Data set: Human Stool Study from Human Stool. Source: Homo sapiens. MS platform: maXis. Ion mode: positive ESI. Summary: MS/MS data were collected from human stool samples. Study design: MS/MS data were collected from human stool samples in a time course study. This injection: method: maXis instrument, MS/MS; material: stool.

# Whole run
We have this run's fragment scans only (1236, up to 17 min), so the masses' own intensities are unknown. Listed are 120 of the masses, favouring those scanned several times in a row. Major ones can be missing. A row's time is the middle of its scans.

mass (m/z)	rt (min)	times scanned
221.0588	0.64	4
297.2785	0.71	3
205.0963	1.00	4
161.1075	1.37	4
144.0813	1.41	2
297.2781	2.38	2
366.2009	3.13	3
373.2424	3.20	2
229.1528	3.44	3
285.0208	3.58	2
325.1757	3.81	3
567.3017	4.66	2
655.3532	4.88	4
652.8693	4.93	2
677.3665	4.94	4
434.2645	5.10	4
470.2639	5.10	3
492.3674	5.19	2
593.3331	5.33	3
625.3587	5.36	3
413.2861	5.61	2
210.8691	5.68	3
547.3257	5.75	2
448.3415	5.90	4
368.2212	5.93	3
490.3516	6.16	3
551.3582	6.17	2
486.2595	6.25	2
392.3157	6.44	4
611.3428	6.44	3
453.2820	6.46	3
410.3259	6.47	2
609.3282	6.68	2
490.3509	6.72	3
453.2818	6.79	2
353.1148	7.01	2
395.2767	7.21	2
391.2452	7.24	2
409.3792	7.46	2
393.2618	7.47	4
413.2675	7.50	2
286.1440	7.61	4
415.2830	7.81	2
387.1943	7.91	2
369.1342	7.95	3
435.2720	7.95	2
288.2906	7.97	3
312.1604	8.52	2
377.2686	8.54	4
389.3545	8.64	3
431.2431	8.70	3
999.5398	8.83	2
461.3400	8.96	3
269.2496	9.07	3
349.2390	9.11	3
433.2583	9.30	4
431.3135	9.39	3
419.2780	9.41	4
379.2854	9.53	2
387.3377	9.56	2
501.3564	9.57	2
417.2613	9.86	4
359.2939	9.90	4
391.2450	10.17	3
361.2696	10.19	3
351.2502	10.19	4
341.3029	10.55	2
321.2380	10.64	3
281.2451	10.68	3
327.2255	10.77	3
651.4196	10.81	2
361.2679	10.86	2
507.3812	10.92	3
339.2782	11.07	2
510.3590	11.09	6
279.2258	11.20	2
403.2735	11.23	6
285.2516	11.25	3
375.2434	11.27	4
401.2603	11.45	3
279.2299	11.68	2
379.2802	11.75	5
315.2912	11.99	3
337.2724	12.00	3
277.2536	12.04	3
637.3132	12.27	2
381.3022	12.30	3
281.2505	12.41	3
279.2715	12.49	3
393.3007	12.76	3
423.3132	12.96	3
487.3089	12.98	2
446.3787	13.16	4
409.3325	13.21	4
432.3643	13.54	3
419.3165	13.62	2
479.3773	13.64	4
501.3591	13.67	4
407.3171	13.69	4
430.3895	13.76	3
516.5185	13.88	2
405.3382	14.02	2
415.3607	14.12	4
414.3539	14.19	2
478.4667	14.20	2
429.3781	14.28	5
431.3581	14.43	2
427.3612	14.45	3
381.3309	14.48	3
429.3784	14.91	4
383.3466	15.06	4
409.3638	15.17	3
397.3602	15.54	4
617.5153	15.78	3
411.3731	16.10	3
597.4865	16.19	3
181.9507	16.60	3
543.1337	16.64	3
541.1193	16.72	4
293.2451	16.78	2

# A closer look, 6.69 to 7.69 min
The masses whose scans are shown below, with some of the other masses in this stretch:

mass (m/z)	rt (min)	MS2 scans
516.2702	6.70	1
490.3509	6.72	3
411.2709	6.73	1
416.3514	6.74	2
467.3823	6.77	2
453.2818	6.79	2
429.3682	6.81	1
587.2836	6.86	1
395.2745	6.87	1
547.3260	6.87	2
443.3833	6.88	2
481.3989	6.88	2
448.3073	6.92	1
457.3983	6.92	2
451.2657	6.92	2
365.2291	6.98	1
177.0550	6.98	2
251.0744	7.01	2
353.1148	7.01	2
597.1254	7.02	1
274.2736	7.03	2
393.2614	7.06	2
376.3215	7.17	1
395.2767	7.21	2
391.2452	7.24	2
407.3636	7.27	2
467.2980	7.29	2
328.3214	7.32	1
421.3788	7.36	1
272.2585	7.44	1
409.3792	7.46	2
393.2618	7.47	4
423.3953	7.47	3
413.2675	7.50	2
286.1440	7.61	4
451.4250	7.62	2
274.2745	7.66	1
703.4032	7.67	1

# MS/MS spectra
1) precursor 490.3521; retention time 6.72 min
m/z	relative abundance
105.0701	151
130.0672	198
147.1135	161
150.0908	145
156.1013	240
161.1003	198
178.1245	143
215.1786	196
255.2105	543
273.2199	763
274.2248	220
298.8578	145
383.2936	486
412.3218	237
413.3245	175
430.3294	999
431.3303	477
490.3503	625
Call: Ion formula probably C29H48NO5+.
Peak assignments: 105.0701 C8H9+; 130.0672 C9H8N+; 150.0908 C9H12NO+; 156.1013 C8H14NO2+; 178.1245 C11H16NO+; 215.1786 C16H23+; 255.2105 C19H27+; 273.2199 C19H29O+; 383.2936 C26H39O2+ loss of C3H9NO3; 412.3218 C27H42NO2+ loss of C2H6O3; 413.3245 C24H45O5+ loss of C5H3N; 430.3294 C27H44NO3+ loss of C2H4O2; 490.3503 precursor

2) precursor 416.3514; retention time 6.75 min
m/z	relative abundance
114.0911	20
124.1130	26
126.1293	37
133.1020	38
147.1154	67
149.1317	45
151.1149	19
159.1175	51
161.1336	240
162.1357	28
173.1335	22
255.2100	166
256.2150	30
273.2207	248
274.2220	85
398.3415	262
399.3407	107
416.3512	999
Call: Level 3: C27H45NO2 | [M+H]+ | Tomatidine or isomer | CC1CCC2(NC1)OC1CC3C4CCC5CC(O)CCC5(C)C4CCC3(C)C1C2C. Compound class: Lipids and lipid-like molecules > Steroids and steroid derivatives.
Peak assignments: 114.0911 C6H12NO+; 124.1130 C8H14N+; 126.1293 C8H16N+; 159.1175 C12H15+; 161.1336 C12H17+; 255.2100 C19H27+ loss of C8H19NO2; 273.2207 C19H29O+ loss of C8H17NO; 398.3415 C27H44NO+ loss of H2O; 416.3512 precursor

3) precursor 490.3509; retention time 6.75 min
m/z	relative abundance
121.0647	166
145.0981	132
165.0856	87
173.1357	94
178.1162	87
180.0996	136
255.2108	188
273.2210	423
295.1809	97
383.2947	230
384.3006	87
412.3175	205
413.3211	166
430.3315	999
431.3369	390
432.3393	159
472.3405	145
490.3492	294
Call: Likely formula C29H47NO5 ([M+H]+, ion C29H48NO5+). Class: Steroids and steroid derivatives.
Peak assignments: 121.0647 C8H9O+; 255.2108 C19H27+; 273.2210 C19H29O+; 383.2947 C26H39O2+ loss of C3H9NO3; 430.3315 C27H44NO3+ loss of C2H4O2; 472.3405 C29H46NO4+ loss of H2O; 490.3492 precursor
Structure candidates for C29H47NO5 [M+H]+, most likely first: CC(=O)OC1CC(CO)CNC12OC1CC3C4CCC5CC(O)CCC5(C)C4CCC3(C)C1C2C (in silico) 15%; CC(=O)OC1CCC2(C)C(CCC3C2CCC2(C)C3CC3OC4(NCC(CO)CC4O)C(C)C32)C1 (in silico) 3%; something else 82%

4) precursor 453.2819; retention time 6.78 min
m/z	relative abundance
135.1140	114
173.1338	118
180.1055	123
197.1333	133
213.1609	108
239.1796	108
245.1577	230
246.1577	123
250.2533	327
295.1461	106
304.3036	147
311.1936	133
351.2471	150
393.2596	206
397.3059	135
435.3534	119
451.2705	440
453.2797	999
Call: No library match. Formula: undetermined. Neutral losses: C2H4O2 to 393.2596.

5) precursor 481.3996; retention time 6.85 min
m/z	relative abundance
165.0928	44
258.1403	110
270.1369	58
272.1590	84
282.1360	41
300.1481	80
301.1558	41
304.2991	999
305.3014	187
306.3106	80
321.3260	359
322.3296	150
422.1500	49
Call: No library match. Ranked ion formulas (unconfirmed): C28H53N2O4+, score 0.15.

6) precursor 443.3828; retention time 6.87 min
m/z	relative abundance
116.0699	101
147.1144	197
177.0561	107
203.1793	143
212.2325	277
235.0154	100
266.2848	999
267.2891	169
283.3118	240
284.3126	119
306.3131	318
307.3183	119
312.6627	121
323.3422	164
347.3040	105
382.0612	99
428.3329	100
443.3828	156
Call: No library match. Ranked ion formulas (unconfirmed): C25H51N2O4+, score 0.24. Low-mass fragments fit 116.0699 C5H10NO2+.

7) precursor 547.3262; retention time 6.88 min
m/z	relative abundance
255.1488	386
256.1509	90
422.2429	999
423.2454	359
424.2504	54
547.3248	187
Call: Likely formula C32H42N4O4 ([M+H]+, ion C32H43N4O4+). Class: Tetrapyrroles and derivatives.
Peak assignments: 422.2429 C25H32N3O3+ loss of C7H11NO; 547.3248 precursor

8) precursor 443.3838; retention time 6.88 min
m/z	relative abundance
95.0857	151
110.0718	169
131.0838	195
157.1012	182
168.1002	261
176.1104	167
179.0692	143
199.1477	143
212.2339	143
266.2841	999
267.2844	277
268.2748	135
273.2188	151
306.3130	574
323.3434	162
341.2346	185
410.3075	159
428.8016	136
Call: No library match. Ranked ion formulas (unconfirmed): C25H51N2O4+, score 0.29.

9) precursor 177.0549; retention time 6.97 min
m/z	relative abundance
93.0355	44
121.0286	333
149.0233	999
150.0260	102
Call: Ion formula probably C10H9O3+. The call may need more than this one scan.
Peak assignments: 93.0355 C6H5O+ loss of C4H4O2; 121.0286 C7H5O2+ loss of C3H4O; 149.0233 C8H5O3+ loss of C2H4
Structure candidates for C10H10O4 [M+H-H2O]+, most likely first: Monoethyl phthalate, CCOC(=O)c1ccccc1C(=O)O 19%; something else 81%

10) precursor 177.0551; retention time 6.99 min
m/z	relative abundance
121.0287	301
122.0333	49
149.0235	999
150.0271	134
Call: Tentatively Monoethyl phthalate, CCOC(=O)c1ccccc1C(=O)O (C10H10O4, [M+H-H2O]+). Class: Benzene and substituted derivatives.
Peak assignments: 121.0287 C7H5O2+ loss of C3H4O; 149.0235 C8H5O3+ loss of C2H4
Structure candidates for C10H10O4 [M+H-H2O]+, most likely first: Monoethyl phthalate, CCOC(=O)c1ccccc1C(=O)O 60%; something else 40%

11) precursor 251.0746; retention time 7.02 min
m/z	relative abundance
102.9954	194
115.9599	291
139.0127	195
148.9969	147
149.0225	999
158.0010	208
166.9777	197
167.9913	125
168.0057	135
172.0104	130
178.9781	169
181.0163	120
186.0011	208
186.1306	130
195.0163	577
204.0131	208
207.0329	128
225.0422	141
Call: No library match. Formula: undetermined. Low-mass fragments fit 139.0127 C5H3N2O3+.

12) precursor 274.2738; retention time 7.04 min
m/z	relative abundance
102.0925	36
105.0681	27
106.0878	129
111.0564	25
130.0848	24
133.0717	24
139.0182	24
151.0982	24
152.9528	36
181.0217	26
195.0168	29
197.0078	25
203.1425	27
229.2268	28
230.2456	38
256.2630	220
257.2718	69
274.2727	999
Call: Ion formula probably C16H36NO2+.
Peak assignments: 102.0925 C5H12NO+ loss of C11H24O; 106.0878 C4H12NO2+ loss of C12H24; 256.2630 C16H34NO+ loss of H2O; 274.2727 precursor
Structure candidates, most likely first: Palmitic acid, CCCCCCCCCCCCCCCC(=O)O as [M+NH4]+ 23%; Lauryldiethanolamine, CCCCCCCCCCCCN(CCO)CCO as [M+H]+ 3%; something else 74%

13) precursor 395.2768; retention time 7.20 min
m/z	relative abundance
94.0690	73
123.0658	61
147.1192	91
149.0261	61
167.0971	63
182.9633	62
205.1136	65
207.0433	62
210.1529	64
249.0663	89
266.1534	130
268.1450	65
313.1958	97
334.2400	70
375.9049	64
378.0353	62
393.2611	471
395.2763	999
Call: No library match. Formula: undetermined.

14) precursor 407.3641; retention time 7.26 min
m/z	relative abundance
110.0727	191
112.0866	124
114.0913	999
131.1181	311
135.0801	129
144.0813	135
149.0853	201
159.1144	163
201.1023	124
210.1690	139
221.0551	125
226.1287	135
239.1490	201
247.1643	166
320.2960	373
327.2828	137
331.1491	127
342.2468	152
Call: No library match. Ranked ion formulas (unconfirmed): C25H47N2O2+, score 0.33.

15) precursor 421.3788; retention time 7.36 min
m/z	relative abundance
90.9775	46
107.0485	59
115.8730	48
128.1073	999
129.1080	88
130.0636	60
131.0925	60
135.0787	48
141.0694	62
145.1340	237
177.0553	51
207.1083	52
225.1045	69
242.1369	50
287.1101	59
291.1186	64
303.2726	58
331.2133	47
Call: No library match. Ranked ion formulas (unconfirmed): C26H49N2O2+, score 0.78. Under C26H49N2O2+: fragment formulas: 303.2726 C21H35O+, 145.1340 C7H17N2O+, 141.0694 C11H9+, 128.1073 C7H14NO+, 107.0485 C7H7O+.

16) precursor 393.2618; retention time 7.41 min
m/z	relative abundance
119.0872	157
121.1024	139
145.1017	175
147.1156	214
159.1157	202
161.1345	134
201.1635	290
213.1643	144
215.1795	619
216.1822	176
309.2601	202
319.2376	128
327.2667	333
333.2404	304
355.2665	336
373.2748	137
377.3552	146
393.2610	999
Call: Ion formula probably C21H38NaO5+.
Peak assignments: 119.0872 C9H11+; 121.1024 C9H13+; 145.1017 C11H13+; 161.1345 C12H17+; 333.2404 C19H34NaO3+ loss of C2H4O2; 393.2610 precursor

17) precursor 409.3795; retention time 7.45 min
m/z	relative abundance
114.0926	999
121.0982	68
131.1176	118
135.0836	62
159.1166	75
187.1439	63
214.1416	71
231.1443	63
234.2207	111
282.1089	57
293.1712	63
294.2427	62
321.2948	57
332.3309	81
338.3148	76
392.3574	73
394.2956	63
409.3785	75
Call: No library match. Ranked ion formulas (unconfirmed): C25H49N2O2+, score 0.47.

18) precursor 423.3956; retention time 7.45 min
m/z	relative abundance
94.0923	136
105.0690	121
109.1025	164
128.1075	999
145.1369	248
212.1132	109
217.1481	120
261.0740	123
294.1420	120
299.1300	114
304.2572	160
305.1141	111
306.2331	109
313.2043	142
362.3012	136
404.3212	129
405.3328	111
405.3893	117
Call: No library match. Ranked ion formulas (unconfirmed): C26H51N2O2+, score 0.12. Low-mass fragments fit 109.1025 C8H13+.

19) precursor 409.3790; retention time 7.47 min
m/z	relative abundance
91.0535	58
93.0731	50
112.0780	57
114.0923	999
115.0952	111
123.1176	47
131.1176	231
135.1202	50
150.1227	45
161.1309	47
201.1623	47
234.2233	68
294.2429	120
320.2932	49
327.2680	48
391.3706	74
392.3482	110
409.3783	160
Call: Ion formula probably C25H49N2O2+.
Peak assignments: 91.0535 C7H7+; 112.0780 C6H10NO+; 114.0923 C6H12NO+; 123.1176 C9H15+; 131.1176 C6H15N2O+; 161.1309 C7H17N2O2+; 234.2233 C16H28N+ loss of C9H21NO2; 294.2429 C18H32NO2+ loss of C7H17N; 320.2932 C21H38NO+ loss of C4H11NO; 391.3706 C25H47N2O+ loss of H2O; 409.3783 precursor

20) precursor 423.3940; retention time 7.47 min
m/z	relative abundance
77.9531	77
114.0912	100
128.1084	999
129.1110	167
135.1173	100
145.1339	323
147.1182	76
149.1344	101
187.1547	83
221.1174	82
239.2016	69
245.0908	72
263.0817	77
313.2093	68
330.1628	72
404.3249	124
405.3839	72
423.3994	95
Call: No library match. Ranked ion formulas (unconfirmed): C26H51N2O2+, score 0.80. Top candidate: [M+H]+ of C26H50N2O2. Under C26H51N2O2+: assigned ions: 405.3839 C26H49N2O+, 239.2016 C15H27O2+, 149.1344 C11H17+, 147.1182 C11H15+, 145.1339 C7H17N2O+, 135.1173 C10H15+, 128.1084 C7H14NO+, 114.0912 C6H12NO+.

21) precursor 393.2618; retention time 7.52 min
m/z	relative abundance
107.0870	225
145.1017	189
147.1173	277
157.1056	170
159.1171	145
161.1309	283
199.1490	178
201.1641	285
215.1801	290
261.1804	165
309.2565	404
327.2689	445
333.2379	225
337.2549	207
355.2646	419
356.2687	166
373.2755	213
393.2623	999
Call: Ion formula probably C21H38NaO5+.
Peak assignments: 107.0870 C8H11+; 145.1017 C11H13+; 147.1173 C11H15+; 159.1171 C12H15+; 199.1490 C15H19+; 261.1804 C15H26NaO2+ loss of C6H12O3; 333.2379 C19H34NaO3+ loss of C2H4O2; 393.2623 precursor

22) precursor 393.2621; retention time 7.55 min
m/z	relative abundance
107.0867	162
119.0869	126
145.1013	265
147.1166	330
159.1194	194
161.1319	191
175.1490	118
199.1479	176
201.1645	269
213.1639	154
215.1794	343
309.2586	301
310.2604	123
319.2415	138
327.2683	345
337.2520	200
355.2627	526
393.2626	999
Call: Ion formula probably C21H38NaO5+.
Peak assignments: 107.0867 C8H11+; 119.0869 C9H11+; 145.1013 C11H13+; 175.1490 C13H19+; 393.2626 precursor

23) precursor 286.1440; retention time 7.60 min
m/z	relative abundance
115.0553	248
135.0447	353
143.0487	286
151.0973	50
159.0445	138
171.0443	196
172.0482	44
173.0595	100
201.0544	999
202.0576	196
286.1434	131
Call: Level 3: C17H19NO3 | [M+H]+ | Piperine or isomer | O=C(C=CC=Cc1ccc2c(c1)OCO2)N1CCCCC1. Belongs to Alkaloids and derivatives.
Peak assignments: 115.0553 C9H7+ loss of C8H13NO3; 135.0447 C8H7O2+ loss of C9H13NO; 143.0487 C10H7O+ loss of C7H13NO2; 159.0445 C10H7O2+ loss of C7H13NO; 171.0443 C11H7O2+ loss of C6H13NO; 173.0595 C11H9O2+ loss of C6H11NO; 201.0544 C12H9O3+ loss of C5H11N; 286.1434 precursor

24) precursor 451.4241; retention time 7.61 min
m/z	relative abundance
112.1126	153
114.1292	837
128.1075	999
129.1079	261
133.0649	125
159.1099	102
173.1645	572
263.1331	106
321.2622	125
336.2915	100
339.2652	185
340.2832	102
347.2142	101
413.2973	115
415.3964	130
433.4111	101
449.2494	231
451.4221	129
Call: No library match. Ranked ion formulas (unconfirmed): C28H55N2O2+, score 0.61. Top candidate: [M+H]+ of C28H54N2O2. Under C28H55N2O2+: fragments: 336.2915 C21H38NO2+, 173.1645 C9H21N2O+, 133.0649 C9H9O+, 128.1075 C7H14NO+, 114.1292 C7H16N+, 112.1126 C7H14N+. Neutral losses: H2O to 433.4111.

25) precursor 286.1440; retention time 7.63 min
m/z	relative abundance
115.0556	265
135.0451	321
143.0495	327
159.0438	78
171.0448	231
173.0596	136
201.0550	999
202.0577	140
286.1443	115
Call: Piperine, C17H19NO3, [M+H]+, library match (level 2). SMILES O=C(C=CC=Cc1ccc2c(c1)OCO2)N1CCCCC1 Stereochemistry is not determined. (Alkaloids and derivatives).
Peak assignments: 115.0556 C9H7+ loss of C8H13NO3; 135.0451 C8H7O2+ loss of C9H13NO; 143.0495 C10H7O+ loss of C7H13NO2; 159.0438 C10H7O2+ loss of C7H13NO; 171.0448 C11H7O2+ loss of C6H13NO; 173.0596 C11H9O2+ (*C=CC=Cc1ccc2c(c1)OCO2); 201.0550 C12H9O3+ (*C(=O)C=CC=Cc1ccc2c(c1)OCO2); 286.1443 precursor

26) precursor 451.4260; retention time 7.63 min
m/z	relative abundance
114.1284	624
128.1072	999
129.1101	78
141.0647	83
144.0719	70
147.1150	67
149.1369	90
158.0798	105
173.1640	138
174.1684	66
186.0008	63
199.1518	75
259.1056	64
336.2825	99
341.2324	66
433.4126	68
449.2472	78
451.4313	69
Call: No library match. Ranked ion formulas (unconfirmed): C28H55N2O2+, score 0.83. Top candidate: [M+H]+ of C28H54N2O2. Under C28H55N2O2+: assigned ions: 433.4126 C28H53N2O+, 173.1640 C9H21N2O+, 147.1150 C6H15N2O2+, 141.0647 C6H9N2O2+, 128.1072 C7H14NO+, 114.1284 C7H16N+.

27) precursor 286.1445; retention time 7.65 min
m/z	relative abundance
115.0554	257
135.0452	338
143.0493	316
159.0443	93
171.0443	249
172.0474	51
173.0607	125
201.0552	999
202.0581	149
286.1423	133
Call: [M+H]+ of Piperine (C17H19NO3); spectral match. O=C(C=CC=Cc1ccc2c(c1)OCO2)N1CCCCC1 Regioisomers cannot be ruled out by MS2. Class: Alkaloids and derivatives.
Peak assignments: 115.0554 C9H7+ loss of C8H13NO3; 135.0452 C8H7O2+ loss of C9H13NO; 143.0493 C10H7O+ loss of C7H13NO2; 159.0443 C10H7O2+ loss of C7H13NO; 171.0443 C11H7O2+ loss of C6H13NO; 173.0607 C11H9O2+ (*C=CC=Cc1ccc2c(c1)OCO2); 201.0552 C12H9O3+ (*C(=O)C=CC=Cc1ccc2c(c1)OCO2); 286.1423 precursor

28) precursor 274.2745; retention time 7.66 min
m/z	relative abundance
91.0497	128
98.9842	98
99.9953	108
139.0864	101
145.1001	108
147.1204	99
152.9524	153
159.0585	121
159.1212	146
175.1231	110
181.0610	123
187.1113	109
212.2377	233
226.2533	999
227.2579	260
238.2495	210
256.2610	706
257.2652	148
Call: Ion formula probably C16H36NO2+.

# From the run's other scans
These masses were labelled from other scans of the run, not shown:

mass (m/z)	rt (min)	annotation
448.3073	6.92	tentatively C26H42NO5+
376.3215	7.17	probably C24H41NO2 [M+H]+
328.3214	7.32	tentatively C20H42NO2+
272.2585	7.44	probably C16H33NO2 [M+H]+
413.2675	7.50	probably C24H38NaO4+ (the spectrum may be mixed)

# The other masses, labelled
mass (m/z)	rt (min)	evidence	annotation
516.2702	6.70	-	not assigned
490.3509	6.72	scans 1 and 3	probably C29H47NO5 [M+H]+
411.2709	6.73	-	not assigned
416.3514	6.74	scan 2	tentatively Tomatidine or an isomer, C27H45NO2 [M+H]+
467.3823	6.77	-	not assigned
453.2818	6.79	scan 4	not assigned
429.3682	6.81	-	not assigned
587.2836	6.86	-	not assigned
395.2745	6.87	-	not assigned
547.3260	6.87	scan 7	probably C32H42N4O4 [M+H]+
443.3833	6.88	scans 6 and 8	not assigned
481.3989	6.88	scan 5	not assigned
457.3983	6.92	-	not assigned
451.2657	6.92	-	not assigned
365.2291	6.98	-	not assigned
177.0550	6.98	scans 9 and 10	tentatively Monoethyl phthalate, C10H10O4 [M+H-H2O]+, usually a lab contaminant
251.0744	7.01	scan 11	not assigned
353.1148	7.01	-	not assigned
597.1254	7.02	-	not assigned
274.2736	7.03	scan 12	tentatively C16H36NO2+
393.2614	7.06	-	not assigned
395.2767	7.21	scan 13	not assigned
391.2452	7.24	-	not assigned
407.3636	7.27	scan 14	not assigned
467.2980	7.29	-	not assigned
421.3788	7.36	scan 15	not assigned
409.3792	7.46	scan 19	tentatively C25H49N2O2+
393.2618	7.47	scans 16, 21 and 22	tentatively C21H38NaO5+
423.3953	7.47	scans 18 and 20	not assigned
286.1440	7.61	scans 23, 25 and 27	putatively Piperine, C17H19NO3 [M+H]+
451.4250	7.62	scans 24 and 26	not assigned
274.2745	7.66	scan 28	tentatively C16H36NO2+
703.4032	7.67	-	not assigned